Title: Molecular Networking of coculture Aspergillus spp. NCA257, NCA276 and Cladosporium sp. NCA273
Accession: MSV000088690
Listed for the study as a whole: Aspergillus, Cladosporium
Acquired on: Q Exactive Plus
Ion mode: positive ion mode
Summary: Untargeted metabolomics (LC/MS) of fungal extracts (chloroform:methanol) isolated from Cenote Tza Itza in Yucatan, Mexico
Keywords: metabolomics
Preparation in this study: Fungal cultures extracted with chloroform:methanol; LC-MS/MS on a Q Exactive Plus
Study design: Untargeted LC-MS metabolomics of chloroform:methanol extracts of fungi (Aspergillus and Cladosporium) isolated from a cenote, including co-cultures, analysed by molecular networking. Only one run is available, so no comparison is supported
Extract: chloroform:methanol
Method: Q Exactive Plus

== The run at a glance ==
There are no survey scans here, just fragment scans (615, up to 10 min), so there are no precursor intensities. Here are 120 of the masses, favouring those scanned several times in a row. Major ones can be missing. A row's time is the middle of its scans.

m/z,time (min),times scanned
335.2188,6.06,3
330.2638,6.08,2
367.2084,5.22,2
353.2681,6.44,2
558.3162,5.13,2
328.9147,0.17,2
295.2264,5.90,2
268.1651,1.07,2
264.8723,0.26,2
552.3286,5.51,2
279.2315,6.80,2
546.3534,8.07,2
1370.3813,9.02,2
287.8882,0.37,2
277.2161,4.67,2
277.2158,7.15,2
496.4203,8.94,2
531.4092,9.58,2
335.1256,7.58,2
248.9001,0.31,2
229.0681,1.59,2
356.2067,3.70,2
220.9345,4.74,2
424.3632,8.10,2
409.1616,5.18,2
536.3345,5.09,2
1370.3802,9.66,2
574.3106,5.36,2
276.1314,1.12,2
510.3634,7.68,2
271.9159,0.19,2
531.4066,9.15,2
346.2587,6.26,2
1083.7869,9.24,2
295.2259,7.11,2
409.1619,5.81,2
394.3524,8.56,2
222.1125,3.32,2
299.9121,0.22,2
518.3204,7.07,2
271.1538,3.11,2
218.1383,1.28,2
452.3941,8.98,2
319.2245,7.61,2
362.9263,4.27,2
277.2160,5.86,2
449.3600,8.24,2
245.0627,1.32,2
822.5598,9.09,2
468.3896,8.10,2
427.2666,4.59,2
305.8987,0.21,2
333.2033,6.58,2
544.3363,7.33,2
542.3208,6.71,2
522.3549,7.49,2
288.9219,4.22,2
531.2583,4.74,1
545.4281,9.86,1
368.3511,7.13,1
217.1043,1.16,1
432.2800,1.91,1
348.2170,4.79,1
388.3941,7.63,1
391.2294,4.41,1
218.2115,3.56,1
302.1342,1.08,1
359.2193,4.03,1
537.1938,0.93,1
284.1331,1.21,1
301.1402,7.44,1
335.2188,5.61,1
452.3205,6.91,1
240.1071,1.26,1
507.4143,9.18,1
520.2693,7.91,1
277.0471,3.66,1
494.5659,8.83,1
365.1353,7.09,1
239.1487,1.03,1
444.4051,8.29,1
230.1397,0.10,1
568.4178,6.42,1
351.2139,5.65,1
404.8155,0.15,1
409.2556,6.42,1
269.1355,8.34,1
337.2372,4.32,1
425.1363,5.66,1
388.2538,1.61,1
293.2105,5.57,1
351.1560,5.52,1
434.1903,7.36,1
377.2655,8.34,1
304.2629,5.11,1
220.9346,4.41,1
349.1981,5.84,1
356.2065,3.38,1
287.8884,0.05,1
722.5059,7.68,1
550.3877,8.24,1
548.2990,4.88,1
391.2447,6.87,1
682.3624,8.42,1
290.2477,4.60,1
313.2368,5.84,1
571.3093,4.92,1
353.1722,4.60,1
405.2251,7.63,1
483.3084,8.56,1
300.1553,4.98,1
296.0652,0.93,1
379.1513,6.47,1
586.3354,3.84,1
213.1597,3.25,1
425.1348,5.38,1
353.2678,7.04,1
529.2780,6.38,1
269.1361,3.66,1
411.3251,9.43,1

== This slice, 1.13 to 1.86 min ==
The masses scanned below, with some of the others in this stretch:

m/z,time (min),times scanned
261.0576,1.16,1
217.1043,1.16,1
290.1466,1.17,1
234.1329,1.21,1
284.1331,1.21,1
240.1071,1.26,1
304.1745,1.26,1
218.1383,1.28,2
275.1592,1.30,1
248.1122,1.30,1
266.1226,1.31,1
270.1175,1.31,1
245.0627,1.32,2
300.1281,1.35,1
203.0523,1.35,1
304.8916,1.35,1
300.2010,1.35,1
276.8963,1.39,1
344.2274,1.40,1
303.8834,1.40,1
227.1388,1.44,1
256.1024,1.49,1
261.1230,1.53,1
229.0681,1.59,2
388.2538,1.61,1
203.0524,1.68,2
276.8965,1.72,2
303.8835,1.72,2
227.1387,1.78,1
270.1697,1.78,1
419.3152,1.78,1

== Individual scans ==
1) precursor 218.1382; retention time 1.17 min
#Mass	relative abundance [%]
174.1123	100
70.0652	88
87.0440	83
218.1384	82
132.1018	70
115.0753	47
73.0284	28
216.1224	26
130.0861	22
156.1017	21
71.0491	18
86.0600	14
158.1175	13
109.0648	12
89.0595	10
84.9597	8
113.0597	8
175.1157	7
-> Ion formula C10H20NO4+; adduct and structure open.
Peak formulas, by exact mass: m/z 218.1384 precursor; m/z 174.1123 C8H16NO3+ (C2H4O lost); m/z 158.1175 C8H16NO2+ (C2H4O2 lost); m/z 156.1017 C8H14NO2+ (C2H6O2 lost); m/z 132.1018 C6H14NO2+ (C4H6O2 lost); m/z 130.0861 C6H12NO2+ (C4H8O2 lost); m/z 115.0753 C6H11O2+ (C4H9NO2 lost); m/z 113.0597 C6H9O2+ (C4H11NO2 lost); m/z 109.0648 C7H9O+; m/z 89.0595 C4H9O2+ (C6H11NO2 lost); m/z 87.0440 C4H7O2+ (C6H13NO2 lost); m/z 86.0600 C4H8NO+ (C6H12O3 lost); m/z 73.0284 C3H5O2+ (C7H15NO2 lost); m/z 71.0491 C4H7O+ (C6H13NO3 lost); m/z 70.0652 C4H8N+ (C6H12O4 lost)

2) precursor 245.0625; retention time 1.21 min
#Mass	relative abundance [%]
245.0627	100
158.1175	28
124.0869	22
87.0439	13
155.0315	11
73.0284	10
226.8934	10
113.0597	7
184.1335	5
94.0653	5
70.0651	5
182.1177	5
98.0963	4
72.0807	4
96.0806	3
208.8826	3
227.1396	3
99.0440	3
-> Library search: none. Formula: undetermined. Small ions: 113.0597 C6H9O2+, 99.0440 C5H7O2+, 87.0439 C4H7O2+, 73.0284 C3H5O2+.

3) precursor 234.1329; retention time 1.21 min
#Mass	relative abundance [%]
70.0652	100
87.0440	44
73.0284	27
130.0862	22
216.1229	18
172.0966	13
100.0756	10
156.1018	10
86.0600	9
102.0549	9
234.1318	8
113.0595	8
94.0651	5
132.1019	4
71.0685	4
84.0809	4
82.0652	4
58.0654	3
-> C10H20NO5+; most likely C10H19NO5 as [M+H]+. No structure assigned.
Peak formulas, by exact mass: m/z 234.1318 precursor; m/z 216.1229 C10H18NO4+ (H2O lost); m/z 172.0966 C8H14NO3+ (C2H6O2 lost); m/z 156.1018 C8H14NO2+ (C2H6O3 lost); m/z 132.1019 C6H14NO2+ (C4H6O3 lost); m/z 130.0862 C6H12NO2+ (C4H8O3 lost); m/z 113.0595 C6H9O2+ (C4H11NO3 lost); m/z 102.0549 C4H8NO2+ (C6H12O3 lost); m/z 100.0756 C5H10NO+ (C5H10O4 lost); m/z 94.0651 C6H8N+; m/z 87.0440 C4H7O2+ (C6H13NO3 lost); m/z 86.0600 C4H8NO+ (C6H12O4 lost); m/z 73.0284 C3H5O2+ (C7H15NO3 lost); m/z 70.0652 C4H8N+ (C6H12O5 lost)

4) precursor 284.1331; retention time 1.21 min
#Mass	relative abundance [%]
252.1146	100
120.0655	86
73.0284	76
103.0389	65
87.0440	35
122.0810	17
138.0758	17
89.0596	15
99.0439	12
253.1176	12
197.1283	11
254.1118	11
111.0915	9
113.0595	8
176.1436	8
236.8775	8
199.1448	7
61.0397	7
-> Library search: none. Formula: undetermined. Mass differences fit C6H10O4 to 138.0758, C6H10O5 to 122.0810. Small ions: 122.0810 C4H12NO3+, 120.0655 C4H10NO3+, 103.0389 C4H7O3+, 89.0596 C4H9O2+, 87.0440 C4H7O2+, 73.0284 C3H5O2+.

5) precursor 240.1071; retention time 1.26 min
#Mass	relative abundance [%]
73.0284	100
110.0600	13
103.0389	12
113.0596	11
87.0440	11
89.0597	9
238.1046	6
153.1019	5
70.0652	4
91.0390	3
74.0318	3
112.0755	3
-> Ion formula probably C8H18NO7+. The call may need more than this one scan.
Ranked candidates for C8H14O7 [M+NH4]+: acetyloxymethoxymethoxymethoxymethyl acetate, CC(=O)OCOCOCOCOC(C)=O: 0.14; something else: 0.86
Peak formulas, by exact mass: m/z 113.0596 C6H9O2+; m/z 103.0389 C4H7O3+ (C4H11NO4 lost); m/z 89.0597 C4H9O2+ (C4H9NO5 lost); m/z 87.0440 C4H7O2+ (C4H11NO5 lost); m/z 73.0284 C3H5O2+ (C5H13NO5 lost)

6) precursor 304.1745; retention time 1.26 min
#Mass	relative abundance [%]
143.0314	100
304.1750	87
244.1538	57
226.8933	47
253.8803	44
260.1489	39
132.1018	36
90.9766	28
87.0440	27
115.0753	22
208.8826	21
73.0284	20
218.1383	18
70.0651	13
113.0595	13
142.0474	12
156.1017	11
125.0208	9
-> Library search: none. Formula: undetermined. Mass differences fit C2H4O2 to 244.1538. Small ions: 132.1018 C6H14NO2+, 115.0753 C6H11O2+, 87.0440 C4H7O2+, 73.0284 C3H5O2+, 70.0651 C4H8N+.

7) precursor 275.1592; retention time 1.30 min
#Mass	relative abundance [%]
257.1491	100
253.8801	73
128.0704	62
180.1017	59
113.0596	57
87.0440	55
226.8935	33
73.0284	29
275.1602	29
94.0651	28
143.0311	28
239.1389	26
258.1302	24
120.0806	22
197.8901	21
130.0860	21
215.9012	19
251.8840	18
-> Ion formula probably C12H23N2O5+.
Peak formulas, by exact mass: m/z 275.1602 precursor; m/z 257.1491 C12H21N2O4+ (H2O lost); m/z 239.1389 C12H19N2O3+ (2 H2O lost); m/z 180.1017 C10H14NO2+; m/z 130.0860 C6H12NO2+ (C6H11NO3 lost); m/z 128.0704 C6H10NO2+ (C6H13NO3 lost); m/z 120.0806 C8H10N+; m/z 113.0596 C6H9O2+ (C6H14N2O3 lost); m/z 94.0651 C6H8N+ (C6H15NO5 lost); m/z 87.0440 C4H7O2+ (C8H16N2O3 lost); m/z 73.0284 C3H5O2+

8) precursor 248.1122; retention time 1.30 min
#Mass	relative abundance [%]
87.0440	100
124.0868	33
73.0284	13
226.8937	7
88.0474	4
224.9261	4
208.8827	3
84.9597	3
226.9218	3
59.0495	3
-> Ion formula probably C10H18NO6+.
Peak formulas, by exact mass: m/z 87.0440 C4H7O2+ (C6H11NO4 lost); m/z 73.0284 C3H5O2+ (C7H13NO4 lost)

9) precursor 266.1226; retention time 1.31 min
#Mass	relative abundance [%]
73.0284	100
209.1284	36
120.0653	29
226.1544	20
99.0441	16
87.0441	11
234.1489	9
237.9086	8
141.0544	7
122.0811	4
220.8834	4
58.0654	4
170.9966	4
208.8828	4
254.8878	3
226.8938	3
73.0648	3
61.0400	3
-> Ion formula probably C10H20NO7+.
Peak formulas, by exact mass: m/z 141.0544 C7H9O3+; m/z 122.0811 C4H12NO3+ (C6H8O4 lost); m/z 120.0653 C4H10NO3+ (C6H10O4 lost); m/z 99.0441 C5H7O2+ (C5H13NO5 lost); m/z 87.0441 C4H7O2+ (C6H13NO5 lost); m/z 73.0284 C3H5O2+ (C7H15NO5 lost)

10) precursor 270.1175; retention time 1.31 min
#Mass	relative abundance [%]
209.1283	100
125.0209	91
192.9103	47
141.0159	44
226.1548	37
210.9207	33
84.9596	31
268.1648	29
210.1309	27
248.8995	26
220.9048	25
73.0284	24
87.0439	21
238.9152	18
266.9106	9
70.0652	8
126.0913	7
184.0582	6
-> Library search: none. Formula: undetermined. Small ions: 126.0913 C7H12NO+, 87.0439 C4H7O2+, 73.0284 C3H5O2+, 70.0652 C4H8N+.

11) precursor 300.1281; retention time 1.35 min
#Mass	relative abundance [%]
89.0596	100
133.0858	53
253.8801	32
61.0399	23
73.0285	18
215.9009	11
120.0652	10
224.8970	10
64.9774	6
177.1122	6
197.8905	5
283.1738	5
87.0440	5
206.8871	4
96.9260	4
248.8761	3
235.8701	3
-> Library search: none. Formula: undetermined. Mass differences fit C6H12O6 to 120.0652. Small ions: 133.0858 C6H13O3+, 120.0652 C4H10NO3+, 89.0596 C4H9O2+, 87.0440 C4H7O2+, 73.0285 C3H5O2+.

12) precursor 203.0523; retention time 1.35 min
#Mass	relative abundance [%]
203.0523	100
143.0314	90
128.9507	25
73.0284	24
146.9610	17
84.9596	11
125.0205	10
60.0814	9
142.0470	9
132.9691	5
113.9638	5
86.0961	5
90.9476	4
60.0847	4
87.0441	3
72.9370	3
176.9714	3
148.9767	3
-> Ion formula C6H12NaO6+; adduct and structure open.
Peak formulas, by exact mass: m/z 203.0523 precursor; m/z 143.0314 C4H8NaO4+ (C2H4O2 lost); m/z 125.0205 C4H6NaO3+ (C2H6O3 lost); m/z 73.0284 C3H5O2+ (C3H7NaO4 lost)

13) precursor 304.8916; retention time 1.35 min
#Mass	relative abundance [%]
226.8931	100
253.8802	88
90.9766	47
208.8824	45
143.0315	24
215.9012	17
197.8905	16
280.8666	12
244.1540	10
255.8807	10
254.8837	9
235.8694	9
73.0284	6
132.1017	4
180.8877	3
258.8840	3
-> Reads as inorganic or metal-containing ion.

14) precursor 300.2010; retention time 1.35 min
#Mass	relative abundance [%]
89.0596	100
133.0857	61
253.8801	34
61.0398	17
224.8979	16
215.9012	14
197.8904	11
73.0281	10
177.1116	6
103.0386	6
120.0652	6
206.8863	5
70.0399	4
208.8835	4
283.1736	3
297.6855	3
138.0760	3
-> [M+NH4]+ of C12H26O7, probably Hexaethylene glycol, OCCOCCOCCOCCOCCOCCO. Likely class: Organooxygen compounds.
Ranked candidates for C12H26O7 [M+NH4]+: Hexaethylene glycol, OCCOCCOCCOCCOCCOCCO: 0.89; something else: 0.11
Peak formulas, by exact mass: m/z 133.0857 C6H13O3+; m/z 103.0386 C4H7O3+; m/z 89.0596 C4H9O2+; m/z 73.0281 C3H5O2+

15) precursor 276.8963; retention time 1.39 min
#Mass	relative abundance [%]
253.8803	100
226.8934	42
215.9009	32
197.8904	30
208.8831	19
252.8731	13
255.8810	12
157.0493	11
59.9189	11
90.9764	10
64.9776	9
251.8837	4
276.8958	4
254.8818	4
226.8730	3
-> Reads as inorganic or metal-containing ion.

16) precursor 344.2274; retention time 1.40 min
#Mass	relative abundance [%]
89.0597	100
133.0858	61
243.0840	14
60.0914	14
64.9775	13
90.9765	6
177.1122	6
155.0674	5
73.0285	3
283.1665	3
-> [M+NH4]+ of C14H30O8, probably heptaethylene glycol, OCCOCCOCCOCCOCCOCCOCCO. Likely class: Organooxygen compounds.
Ranked candidates for C14H30O8 [M+NH4]+: heptaethylene glycol, OCCOCCOCCOCCOCCOCCOCCO: 0.87; something else: 0.13
Peak formulas, by exact mass: m/z 177.1122 C8H17O4+; m/z 133.0858 C6H13O3+; m/z 89.0597 C4H9O2+

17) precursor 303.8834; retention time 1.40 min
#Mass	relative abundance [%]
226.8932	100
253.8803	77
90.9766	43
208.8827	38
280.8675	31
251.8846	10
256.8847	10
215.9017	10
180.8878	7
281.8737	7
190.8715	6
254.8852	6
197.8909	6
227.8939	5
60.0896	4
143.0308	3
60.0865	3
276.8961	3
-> Reads as inorganic or metal-containing ion.

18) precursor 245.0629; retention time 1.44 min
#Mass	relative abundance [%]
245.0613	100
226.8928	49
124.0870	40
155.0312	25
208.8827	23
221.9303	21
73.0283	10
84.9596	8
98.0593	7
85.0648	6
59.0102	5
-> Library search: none. Formula: undetermined. Small ions: 85.0648 C5H9O+, 73.0283 C3H5O2+.

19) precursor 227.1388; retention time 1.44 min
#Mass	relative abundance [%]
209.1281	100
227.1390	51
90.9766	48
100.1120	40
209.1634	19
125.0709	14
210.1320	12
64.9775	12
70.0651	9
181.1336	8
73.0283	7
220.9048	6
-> C11H19N2O3+; most likely C11H18N2O3 as [M+H]+. No structure assigned.
Peak formulas, by exact mass: m/z 227.1390 precursor; m/z 209.1281 C11H17N2O2+ (H2O lost); m/z 181.1336 C10H17N2O+ (CH2O2 lost); m/z 125.0709 C6H9N2O+ (C5H10O2 lost); m/z 100.1120 C6H14N+ (C5H5NO3 lost); m/z 73.0283 C3H5O2+ (C8H14N2O lost); m/z 70.0651 C4H8N+ (C7H11NO3 lost)

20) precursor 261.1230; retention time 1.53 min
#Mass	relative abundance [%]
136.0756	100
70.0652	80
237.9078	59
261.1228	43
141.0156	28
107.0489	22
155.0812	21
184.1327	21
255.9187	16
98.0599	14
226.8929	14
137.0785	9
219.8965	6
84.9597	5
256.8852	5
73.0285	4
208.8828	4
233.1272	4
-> cyclo(tyrosyl-prolyl), O=C1NC(Cc2ccc(O)cc2)C(=O)N2CCCC12 or a close isomer (C14H16N2O3, [M+H]+). Likely class: Carboxylic acids and derivatives.
Peak formulas, by exact mass: m/z 261.1228 precursor; m/z 155.0812 C7H11N2O2+ (C7H6O lost); m/z 136.0756 C8H10NO+ (C6H7NO2 lost); m/z 107.0489 C7H7O+ (C7H10N2O2 lost); m/z 98.0599 C5H8NO+ (C9H9NO2 lost); m/z 70.0652 C4H8N+ (C10H9NO3 lost)

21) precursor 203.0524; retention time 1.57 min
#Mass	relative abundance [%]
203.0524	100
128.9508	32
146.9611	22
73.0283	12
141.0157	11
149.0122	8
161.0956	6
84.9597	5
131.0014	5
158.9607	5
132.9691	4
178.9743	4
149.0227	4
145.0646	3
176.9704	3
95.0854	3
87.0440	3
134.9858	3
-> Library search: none. Formula: undetermined. Small ions: 87.0440 C4H7O2+, 73.0283 C3H5O2+.

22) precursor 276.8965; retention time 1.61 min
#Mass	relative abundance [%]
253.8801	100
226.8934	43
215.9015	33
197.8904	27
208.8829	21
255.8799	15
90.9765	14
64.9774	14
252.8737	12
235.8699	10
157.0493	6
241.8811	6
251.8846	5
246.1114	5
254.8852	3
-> Reads as inorganic or metal-containing ion.

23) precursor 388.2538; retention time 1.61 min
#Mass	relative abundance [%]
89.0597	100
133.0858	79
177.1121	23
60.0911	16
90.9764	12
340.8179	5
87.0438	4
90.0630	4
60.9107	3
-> [M+NH4]+ of C16H34O9, probably Octaethylene glycol, OCCOCCOCCOCCOCCOCCOCCOCCO. Likely class: Organooxygen compounds.
Ranked candidates for C16H34O9 [M+NH4]+: Octaethylene glycol, OCCOCCOCCOCCOCCOCCOCCOCCO: 0.89; something else: 0.11
Peak formulas, by exact mass: m/z 177.1121 C8H17O4+; m/z 133.0858 C6H13O3+; m/z 89.0597 C4H9O2+; m/z 87.0438 C4H7O2+

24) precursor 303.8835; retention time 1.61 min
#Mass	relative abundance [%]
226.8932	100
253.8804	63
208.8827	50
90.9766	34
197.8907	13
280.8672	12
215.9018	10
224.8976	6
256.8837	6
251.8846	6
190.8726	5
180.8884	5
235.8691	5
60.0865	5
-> Reads as inorganic or metal-containing ion.

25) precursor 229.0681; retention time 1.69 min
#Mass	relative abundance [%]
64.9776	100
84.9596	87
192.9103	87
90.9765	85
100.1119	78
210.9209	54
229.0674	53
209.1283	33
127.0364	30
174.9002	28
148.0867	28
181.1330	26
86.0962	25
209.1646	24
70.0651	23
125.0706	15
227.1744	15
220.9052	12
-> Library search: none. Formula: undetermined. Small ions: 148.0867 C8H10N3+, 70.0651 C4H8N+.

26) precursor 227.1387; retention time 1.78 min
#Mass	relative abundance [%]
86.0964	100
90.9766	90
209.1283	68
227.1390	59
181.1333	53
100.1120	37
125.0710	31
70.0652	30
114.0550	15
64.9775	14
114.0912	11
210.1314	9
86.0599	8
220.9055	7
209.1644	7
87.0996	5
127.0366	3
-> C11H19N2O3+; most likely C11H18N2O3 as [M+H]+. No structure assigned. Likely class: Carboxylic acids and derivatives.
Peak formulas, by exact mass: m/z 227.1390 precursor; m/z 209.1283 C11H17N2O2+ (H2O lost); m/z 181.1333 C10H17N2O+ (CH2O2 lost); m/z 125.0710 C6H9N2O+ (C5H10O2 lost); m/z 114.0912 C6H12NO+ (C5H7NO2 lost); m/z 114.0550 C5H8NO2+ (C6H11NO lost); m/z 100.1120 C6H14N+ (C5H5NO3 lost); m/z 86.0964 C5H12N+ (C6H7NO3 lost); m/z 86.0599 C4H8NO+ (C7H11NO2 lost); m/z 70.0652 C4H8N+ (C7H11NO3 lost)

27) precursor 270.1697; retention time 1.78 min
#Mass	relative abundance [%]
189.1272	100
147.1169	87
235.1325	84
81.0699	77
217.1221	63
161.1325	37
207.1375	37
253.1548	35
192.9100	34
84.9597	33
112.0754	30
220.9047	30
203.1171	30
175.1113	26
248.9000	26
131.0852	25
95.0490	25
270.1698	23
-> Ion formula C14H24NO4+; adduct and structure open.
Peak formulas, by exact mass: m/z 270.1698 precursor; m/z 235.1325 C14H19O3+ (H2O + NH3 lost); m/z 217.1221 C14H17O2+ (2 H2O + NH3 lost); m/z 207.1375 C13H19O2+ (CH5NO2 lost); m/z 189.1272 C13H17O+; m/z 175.1113 C12H15O+; m/z 161.1325 C12H17+ (C2H7NO4 lost); m/z 147.1169 C11H15+ (C3H9NO4 lost); m/z 131.0852 C10H11+; m/z 95.0490 C6H7O+ (C8H17NO3 lost); m/z 81.0699 C6H9+ (C8H15NO4 lost)

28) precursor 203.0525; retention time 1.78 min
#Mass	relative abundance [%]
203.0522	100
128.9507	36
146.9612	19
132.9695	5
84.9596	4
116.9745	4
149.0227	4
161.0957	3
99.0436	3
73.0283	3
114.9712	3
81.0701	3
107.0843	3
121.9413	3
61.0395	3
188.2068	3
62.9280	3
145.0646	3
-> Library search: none. Formula: undetermined. Small ions: 73.0283 C3H5O2+.

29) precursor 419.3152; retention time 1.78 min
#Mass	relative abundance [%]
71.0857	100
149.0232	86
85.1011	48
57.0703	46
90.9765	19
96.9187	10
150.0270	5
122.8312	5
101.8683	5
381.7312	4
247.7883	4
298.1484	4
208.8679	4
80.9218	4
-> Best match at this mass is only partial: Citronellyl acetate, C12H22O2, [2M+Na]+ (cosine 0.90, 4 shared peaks). Candidate ion formulas, none certain: C26H43O4+ 0.76. The first would be C26H42O4 as [M+H]+. Assuming C26H43O4+: fragment formulas: 149.0232 C8H5O3+, 85.1011 C6H13+, 71.0857 C5H11+, 57.0703 C4H9+.

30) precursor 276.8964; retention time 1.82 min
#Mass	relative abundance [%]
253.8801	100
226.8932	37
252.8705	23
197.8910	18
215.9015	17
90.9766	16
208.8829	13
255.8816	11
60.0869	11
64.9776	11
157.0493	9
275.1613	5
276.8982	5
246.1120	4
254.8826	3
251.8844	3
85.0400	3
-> Reads as inorganic or metal-containing ion.

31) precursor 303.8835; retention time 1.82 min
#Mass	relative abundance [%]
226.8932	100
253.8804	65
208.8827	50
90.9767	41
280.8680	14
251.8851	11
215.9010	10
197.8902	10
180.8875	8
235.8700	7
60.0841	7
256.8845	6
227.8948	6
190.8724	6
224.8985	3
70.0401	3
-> Reads as inorganic or metal-containing ion.

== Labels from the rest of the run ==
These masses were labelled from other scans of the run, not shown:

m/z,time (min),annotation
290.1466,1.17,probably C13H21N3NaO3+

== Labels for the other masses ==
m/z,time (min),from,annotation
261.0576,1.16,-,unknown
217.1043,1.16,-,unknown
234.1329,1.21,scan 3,probably C10H19NO5 [M+H]+
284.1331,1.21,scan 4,unknown
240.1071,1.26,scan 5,tentatively C8H18NO7+
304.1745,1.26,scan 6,unknown
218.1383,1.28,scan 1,C10H20NO4+
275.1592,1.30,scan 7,tentatively C12H23N2O5+
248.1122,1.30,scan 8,tentatively C10H18NO6+
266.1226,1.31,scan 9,tentatively C10H20NO7+
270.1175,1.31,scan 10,unknown
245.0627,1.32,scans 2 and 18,unknown
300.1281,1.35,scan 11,unknown
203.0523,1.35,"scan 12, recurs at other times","C6H12NaO6+ (perhaps background, or a peak's tail)"
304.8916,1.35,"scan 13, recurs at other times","probably an inorganic or metal-containing ion (perhaps background, or a peak's tail)"
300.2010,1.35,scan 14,"likely Hexaethylene glycol, C12H26O7 [M+NH4]+, usually a lab contaminant"
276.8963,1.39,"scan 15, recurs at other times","probably an inorganic or metal-containing ion (perhaps background, or a peak's tail)"
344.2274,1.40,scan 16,"likely heptaethylene glycol, C14H30O8 [M+NH4]+, usually a lab contaminant"
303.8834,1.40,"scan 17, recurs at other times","probably an inorganic or metal-containing ion (perhaps background, or a peak's tail)"
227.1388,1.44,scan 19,probably C11H18N2O3 [M+H]+
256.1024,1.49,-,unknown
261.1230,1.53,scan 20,"cyclo(tyrosyl-prolyl) or an isomer, C14H16N2O3 [M+H]+"
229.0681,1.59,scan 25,unknown
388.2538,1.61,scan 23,"likely Octaethylene glycol, C16H34O9 [M+NH4]+, usually a lab contaminant"
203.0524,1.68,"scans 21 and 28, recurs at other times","unknown (perhaps background, or a peak's tail)"
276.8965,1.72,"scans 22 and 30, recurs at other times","probably an inorganic or metal-containing ion (perhaps background, or a peak's tail)"
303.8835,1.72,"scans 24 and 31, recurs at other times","probably an inorganic or metal-containing ion (perhaps background, or a peak's tail)"
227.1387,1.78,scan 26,probably C11H18N2O3 [M+H]+
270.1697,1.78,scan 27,C14H24NO4+
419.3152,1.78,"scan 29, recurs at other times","unknown (perhaps background, or a peak's tail)"